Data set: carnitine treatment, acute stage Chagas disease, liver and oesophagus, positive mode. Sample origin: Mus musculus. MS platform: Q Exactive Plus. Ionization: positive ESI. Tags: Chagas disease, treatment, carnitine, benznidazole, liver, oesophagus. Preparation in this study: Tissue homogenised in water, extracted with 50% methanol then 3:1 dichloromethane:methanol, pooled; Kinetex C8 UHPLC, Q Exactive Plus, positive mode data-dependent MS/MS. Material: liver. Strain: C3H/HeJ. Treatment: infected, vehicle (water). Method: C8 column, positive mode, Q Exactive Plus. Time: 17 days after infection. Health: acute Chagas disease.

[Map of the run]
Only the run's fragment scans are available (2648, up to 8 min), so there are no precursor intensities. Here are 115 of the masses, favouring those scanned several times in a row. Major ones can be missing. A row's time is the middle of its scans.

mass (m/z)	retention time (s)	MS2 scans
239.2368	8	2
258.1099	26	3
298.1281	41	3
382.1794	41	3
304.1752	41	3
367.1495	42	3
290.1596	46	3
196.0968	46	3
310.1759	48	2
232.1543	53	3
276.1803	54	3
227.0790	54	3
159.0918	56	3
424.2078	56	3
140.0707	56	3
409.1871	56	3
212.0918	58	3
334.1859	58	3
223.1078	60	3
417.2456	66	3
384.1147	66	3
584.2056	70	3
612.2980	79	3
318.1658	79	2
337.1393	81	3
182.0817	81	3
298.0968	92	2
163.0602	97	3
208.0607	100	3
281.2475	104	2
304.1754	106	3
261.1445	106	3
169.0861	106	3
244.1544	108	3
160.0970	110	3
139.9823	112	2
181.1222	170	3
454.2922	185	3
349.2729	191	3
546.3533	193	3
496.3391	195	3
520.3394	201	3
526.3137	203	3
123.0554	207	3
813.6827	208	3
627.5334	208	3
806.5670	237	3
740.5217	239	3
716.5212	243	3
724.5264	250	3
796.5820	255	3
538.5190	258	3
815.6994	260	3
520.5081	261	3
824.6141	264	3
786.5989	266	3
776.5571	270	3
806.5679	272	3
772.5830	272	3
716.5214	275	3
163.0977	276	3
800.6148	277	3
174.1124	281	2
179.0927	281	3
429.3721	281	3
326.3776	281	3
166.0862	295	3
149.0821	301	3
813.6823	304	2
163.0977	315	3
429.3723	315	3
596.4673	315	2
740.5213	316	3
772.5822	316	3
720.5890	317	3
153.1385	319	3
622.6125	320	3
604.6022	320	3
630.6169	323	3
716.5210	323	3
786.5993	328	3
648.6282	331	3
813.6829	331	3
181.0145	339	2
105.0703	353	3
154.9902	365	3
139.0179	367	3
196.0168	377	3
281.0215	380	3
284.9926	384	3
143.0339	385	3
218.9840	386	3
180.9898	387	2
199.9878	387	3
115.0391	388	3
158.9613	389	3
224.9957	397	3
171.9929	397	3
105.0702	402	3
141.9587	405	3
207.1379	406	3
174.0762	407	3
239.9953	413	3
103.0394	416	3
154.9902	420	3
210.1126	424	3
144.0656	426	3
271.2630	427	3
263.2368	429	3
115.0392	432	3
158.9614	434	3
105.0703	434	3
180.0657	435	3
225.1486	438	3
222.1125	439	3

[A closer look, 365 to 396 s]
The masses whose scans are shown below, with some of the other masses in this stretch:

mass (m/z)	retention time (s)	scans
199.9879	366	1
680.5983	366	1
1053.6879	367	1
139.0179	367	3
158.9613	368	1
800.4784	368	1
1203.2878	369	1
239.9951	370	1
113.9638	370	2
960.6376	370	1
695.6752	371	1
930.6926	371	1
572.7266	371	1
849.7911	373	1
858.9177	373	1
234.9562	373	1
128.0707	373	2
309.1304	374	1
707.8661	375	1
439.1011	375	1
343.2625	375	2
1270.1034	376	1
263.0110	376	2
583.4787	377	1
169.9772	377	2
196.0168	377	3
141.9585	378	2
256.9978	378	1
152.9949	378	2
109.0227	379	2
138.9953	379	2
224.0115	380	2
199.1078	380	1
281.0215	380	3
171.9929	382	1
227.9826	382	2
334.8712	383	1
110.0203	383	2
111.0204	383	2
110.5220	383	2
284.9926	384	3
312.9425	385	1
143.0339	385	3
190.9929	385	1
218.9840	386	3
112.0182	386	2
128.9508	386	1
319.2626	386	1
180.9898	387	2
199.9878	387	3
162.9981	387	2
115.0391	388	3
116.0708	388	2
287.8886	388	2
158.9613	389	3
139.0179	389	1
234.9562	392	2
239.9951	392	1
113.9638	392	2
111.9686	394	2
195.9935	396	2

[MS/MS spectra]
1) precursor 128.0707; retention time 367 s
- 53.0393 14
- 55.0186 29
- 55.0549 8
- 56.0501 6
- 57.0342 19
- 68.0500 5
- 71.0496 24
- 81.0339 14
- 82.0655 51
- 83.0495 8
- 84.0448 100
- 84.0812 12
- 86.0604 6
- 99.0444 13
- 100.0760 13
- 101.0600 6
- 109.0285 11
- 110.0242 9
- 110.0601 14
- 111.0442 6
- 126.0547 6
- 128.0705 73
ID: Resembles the [M+H-H2O]+ spectrum of Monomethyl glutaric acid (COC(=O)CCCC(=O)O, m/z 129.0546); the precursor differs by +HN -O. That gives C6H10NO2+. Treat the relationship as a lead only.

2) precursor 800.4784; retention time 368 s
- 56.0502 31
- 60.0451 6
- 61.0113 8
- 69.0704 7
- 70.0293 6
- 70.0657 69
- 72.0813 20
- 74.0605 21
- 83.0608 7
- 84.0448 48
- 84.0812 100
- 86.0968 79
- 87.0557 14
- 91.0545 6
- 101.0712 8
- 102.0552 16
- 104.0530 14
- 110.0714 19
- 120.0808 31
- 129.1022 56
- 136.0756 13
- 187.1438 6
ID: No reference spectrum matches. No formula scored well. Fragments with one fitting formula: 120.0808 C8H10N+, 86.0968 C5H12N+, 84.0812 C5H10N+, 84.0448 C4H6NO+, 70.0657 C4H8N+.

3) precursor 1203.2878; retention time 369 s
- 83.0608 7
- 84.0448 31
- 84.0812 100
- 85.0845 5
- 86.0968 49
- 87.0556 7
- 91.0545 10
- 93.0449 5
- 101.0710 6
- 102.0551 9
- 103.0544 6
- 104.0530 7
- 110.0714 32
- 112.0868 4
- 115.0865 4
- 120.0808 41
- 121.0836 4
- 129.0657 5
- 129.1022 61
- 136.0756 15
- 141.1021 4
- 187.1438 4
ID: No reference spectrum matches. No formula scored well. Fragments with one fitting formula: 120.0808 C8H10N+, 110.0714 C5H8N3+, 86.0968 C5H12N+, 84.0812 C5H10N+, 84.0448 C4H6NO+.

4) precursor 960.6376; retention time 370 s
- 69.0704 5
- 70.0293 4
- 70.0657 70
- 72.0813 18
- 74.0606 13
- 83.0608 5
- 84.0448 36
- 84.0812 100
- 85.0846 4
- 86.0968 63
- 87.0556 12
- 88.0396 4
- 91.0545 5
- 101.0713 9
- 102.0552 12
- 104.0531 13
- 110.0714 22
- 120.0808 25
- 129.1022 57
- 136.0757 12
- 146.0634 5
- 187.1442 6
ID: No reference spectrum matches. No formula scored well. Fragments with one fitting formula: 120.0808 C8H10N+, 86.0968 C5H12N+, 84.0812 C5H10N+, 84.0448 C4H6NO+, 70.0657 C4H8N+.

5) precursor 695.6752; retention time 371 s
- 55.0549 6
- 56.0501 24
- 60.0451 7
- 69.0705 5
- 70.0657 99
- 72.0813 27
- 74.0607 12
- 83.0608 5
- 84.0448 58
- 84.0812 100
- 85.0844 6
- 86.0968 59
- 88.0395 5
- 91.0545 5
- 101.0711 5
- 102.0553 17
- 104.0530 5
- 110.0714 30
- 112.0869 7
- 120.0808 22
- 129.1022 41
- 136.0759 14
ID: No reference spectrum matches. No formula scored well. Fragments with one fitting formula: 110.0714 C5H8N3+, 86.0968 C5H12N+, 84.0812 C5H10N+, 84.0448 C4H6NO+, 70.0657 C4H8N+.

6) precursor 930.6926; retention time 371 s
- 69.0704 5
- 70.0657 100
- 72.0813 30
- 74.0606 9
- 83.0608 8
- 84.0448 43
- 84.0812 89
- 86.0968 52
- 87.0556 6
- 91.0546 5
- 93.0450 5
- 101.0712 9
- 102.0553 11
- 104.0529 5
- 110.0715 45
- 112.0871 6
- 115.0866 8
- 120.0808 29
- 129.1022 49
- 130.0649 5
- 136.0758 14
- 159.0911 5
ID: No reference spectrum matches. No formula scored well. Fragments with one fitting formula: 110.0715 C5H8N3+, 86.0968 C5H12N+, 84.0812 C5H10N+, 84.0448 C4H6NO+, 70.0657 C4H8N+.

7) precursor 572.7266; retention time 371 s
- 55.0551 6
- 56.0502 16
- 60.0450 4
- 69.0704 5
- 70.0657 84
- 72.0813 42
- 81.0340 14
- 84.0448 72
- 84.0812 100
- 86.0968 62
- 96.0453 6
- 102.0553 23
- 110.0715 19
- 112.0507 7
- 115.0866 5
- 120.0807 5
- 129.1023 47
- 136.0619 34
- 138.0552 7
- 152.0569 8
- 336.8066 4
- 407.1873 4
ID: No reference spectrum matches. No formula scored well. Fragments with one fitting formula: 86.0968 C5H12N+, 84.0812 C5H10N+, 84.0448 C4H6NO+, 72.0813 C4H10N+, 70.0657 C4H8N+.

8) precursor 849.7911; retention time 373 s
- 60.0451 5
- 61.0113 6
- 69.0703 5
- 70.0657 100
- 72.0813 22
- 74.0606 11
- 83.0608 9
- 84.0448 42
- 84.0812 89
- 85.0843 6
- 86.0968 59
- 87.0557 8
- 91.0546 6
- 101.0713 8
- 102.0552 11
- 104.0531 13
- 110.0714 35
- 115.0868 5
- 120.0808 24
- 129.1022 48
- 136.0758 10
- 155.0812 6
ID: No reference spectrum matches. No formula scored well. Fragments with one fitting formula: 110.0714 C5H8N3+, 86.0968 C5H12N+, 84.0812 C5H10N+, 84.0448 C4H6NO+, 70.0657 C4H8N+.

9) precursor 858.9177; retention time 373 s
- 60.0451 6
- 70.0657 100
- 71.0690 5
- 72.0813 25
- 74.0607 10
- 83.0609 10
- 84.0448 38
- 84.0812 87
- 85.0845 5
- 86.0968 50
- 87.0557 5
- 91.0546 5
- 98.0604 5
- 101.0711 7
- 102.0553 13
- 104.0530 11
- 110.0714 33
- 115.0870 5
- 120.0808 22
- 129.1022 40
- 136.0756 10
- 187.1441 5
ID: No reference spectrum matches. No formula scored well. Fragments with one fitting formula: 110.0714 C5H8N3+, 86.0968 C5H12N+, 84.0812 C5H10N+, 84.0448 C4H6NO+, 70.0657 C4H8N+.

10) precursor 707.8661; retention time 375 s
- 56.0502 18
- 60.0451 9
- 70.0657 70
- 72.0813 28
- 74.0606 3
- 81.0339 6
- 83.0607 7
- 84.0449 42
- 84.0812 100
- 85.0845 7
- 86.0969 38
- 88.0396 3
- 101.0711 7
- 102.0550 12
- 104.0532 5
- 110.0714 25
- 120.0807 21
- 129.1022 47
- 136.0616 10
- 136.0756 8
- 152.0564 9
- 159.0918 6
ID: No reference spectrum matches. No formula scored well. Fragments with one fitting formula: 86.0969 C5H12N+, 84.0812 C5H10N+, 84.0449 C4H6NO+, 72.0813 C4H10N+, 70.0657 C4H8N+.

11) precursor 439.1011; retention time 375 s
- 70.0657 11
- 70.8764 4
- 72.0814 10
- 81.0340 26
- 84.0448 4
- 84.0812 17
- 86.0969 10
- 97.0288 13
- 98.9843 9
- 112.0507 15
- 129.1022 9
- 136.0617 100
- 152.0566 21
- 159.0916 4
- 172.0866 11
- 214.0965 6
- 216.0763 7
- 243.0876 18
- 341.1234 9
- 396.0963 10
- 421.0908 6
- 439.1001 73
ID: Tentative composition C17H20N4O8P+. Class: Pteridines and derivatives.
Chance of each structure:
  Cc1cc2nc3c(O)nc(=O)nc-3n(CC(O)C(O)C3COP(=O)(O)O3)c2cc1C as [M+H]+ (0.31)
  flavin mononucleotide, Cc1cc2nc3c(O)nc(=O)nc-3n(CC(O)C(O)C(O)COP(=O)(O)O)c2cc1C as [M+H-H2O]+ (0.07)
  other (0.62)

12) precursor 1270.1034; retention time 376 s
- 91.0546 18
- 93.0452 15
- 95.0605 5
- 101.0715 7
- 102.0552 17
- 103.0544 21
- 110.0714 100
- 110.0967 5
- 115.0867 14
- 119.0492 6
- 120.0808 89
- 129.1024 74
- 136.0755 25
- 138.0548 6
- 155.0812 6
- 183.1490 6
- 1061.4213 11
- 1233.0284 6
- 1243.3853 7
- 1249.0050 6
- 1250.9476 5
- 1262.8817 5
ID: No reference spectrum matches. No formula scored well. Fragments with one fitting formula: 129.1024 C6H13N2O+, 120.0808 C8H10N+, 110.0714 C5H8N3+, 103.0544 C8H7+, 91.0546 C7H7+.

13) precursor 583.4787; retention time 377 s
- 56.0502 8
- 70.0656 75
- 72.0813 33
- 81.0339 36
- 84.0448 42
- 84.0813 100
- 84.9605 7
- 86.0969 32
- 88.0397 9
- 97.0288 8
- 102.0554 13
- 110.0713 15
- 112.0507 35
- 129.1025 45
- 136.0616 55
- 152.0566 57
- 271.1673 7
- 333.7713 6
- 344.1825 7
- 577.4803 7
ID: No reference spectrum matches. No formula scored well. Fragments with one fitting formula: 129.1025 C6H13N2O+, 84.0813 C5H10N+, 84.0448 C4H6NO+, 81.0339 C5H5O+, 70.0656 C4H8N+.

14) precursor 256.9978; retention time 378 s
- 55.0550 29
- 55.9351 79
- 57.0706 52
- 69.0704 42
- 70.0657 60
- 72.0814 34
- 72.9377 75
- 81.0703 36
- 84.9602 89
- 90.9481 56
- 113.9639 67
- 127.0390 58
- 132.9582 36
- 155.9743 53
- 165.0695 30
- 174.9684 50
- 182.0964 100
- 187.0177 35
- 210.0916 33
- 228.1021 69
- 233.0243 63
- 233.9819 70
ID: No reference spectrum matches. No formula scored well. Fragments with one fitting formula: 55.0550 C4H7+.

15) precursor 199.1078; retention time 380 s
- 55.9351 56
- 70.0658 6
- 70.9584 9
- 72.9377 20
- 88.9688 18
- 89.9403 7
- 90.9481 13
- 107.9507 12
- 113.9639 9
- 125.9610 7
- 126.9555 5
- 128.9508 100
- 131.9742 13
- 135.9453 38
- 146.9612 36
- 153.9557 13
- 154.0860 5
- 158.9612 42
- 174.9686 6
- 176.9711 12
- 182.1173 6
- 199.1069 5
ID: Tentative composition C9H15N2O3+. The call may need more than this one scan. Much of the strong signal is not assigned to this ion.

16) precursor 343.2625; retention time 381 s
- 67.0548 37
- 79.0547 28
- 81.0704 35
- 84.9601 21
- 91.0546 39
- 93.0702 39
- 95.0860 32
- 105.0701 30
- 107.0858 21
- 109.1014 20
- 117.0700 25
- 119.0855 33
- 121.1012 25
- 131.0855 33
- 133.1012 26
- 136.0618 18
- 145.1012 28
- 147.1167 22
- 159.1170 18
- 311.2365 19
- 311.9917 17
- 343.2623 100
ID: Composition C23H35O2+; not identified further. Class: Fatty Acyls.

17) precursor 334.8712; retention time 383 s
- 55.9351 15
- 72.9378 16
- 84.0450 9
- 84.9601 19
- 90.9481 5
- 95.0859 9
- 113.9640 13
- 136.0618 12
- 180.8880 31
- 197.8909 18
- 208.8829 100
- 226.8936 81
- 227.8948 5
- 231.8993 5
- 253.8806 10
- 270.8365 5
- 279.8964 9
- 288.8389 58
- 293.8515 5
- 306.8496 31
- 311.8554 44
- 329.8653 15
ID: Reads as inorganic or metal-containing ion.

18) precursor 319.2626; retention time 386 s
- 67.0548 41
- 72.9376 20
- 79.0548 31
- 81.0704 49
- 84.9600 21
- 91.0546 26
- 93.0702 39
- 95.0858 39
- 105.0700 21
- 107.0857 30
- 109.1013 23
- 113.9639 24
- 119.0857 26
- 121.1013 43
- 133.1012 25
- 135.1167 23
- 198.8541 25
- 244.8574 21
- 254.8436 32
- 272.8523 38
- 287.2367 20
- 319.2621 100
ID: Composition C21H35O2+; not identified further.

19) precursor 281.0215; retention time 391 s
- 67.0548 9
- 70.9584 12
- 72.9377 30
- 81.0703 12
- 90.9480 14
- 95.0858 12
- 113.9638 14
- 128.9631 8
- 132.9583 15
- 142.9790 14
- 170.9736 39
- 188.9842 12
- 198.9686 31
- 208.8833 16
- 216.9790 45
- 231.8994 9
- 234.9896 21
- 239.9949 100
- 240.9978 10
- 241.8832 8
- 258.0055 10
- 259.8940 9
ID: Reads as inorganic or metal-containing ion.

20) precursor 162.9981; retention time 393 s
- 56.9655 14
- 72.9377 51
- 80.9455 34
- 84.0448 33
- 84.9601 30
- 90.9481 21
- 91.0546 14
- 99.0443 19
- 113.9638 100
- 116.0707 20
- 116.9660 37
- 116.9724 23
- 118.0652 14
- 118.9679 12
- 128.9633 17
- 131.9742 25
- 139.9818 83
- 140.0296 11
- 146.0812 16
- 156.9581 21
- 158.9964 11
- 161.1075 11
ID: Reads as inorganic or metal-containing ion. This scan alone may not settle the call.

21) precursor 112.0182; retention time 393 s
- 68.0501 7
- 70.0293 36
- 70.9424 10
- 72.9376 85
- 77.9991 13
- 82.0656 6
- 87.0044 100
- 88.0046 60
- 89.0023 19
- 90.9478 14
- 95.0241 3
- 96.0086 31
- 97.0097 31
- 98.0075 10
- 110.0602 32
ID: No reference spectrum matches. No formula scored well.

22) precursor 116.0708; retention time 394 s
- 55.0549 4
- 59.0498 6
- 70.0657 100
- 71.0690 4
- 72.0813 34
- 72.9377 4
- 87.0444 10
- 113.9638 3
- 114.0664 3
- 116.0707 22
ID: Tentatively Proline, O=C(O)C1CCCN1 (C5H9NO2, [M+H]+).
Chance of each structure for C5H9NO2 [M+H]+:
  Proline, O=C(O)C1CCCN1 (0.68)
  2-imino-3-methylbutanoic acid, CC(C)C(=N)C(=O)O (0.04)
  2-(prop-1-enylamino)acetic acid, CC=CNCC(=O)O (0.03)
  other (0.25)

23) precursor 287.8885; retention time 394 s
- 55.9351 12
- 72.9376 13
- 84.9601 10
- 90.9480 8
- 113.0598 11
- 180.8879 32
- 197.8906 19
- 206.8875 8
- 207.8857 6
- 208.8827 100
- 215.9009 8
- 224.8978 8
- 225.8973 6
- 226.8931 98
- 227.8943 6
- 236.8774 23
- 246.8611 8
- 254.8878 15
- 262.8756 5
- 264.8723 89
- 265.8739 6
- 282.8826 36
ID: Reads as inorganic or metal-containing ion.

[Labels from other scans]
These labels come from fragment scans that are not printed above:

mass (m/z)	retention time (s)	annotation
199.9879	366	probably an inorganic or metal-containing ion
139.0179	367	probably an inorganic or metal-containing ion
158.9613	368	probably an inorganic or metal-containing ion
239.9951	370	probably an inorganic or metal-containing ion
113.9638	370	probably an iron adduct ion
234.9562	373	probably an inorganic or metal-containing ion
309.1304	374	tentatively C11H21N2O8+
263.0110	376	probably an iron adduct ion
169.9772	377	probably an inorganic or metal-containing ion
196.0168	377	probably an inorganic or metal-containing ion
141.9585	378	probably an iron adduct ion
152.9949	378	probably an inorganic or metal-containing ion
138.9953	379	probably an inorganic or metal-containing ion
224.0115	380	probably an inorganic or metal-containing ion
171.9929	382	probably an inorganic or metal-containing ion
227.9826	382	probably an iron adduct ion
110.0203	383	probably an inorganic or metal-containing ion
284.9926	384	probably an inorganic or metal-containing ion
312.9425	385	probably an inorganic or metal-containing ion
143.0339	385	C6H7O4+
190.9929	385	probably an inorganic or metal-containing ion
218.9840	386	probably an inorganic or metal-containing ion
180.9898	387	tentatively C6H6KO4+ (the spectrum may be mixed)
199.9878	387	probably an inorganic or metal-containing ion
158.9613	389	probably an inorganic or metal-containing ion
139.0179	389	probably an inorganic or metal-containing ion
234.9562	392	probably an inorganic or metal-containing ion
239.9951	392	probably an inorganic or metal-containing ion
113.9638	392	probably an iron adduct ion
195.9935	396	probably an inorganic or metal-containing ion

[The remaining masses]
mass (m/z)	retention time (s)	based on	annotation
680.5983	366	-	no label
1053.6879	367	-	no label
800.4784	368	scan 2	no label
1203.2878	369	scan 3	no label
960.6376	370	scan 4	no label
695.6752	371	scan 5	no label
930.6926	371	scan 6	no label
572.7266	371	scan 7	no label
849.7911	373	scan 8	no label
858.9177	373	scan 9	no label
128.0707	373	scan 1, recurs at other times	C6H10NO2+ (perhaps background, or a peak's tail)
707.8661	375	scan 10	no label
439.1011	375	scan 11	tentatively C17H20N4O8P+
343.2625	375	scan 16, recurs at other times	C23H35O2+ (perhaps background, or a peak's tail)
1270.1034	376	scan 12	no label
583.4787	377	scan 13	no label
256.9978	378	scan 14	no label
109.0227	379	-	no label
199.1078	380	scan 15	tentatively C9H15N2O3+ (the spectrum may be mixed)
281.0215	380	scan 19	probably an inorganic or metal-containing ion
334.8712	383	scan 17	probably an inorganic or metal-containing ion
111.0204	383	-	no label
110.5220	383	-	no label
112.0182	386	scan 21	no label
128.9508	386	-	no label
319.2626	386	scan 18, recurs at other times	C21H35O2+ (perhaps background, or a peak's tail)
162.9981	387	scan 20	probably an inorganic or metal-containing ion
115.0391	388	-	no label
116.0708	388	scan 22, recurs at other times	tentatively Proline, C5H9NO2 [M+H]+ (perhaps background, or a peak's tail)
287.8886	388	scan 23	probably an inorganic or metal-containing ion
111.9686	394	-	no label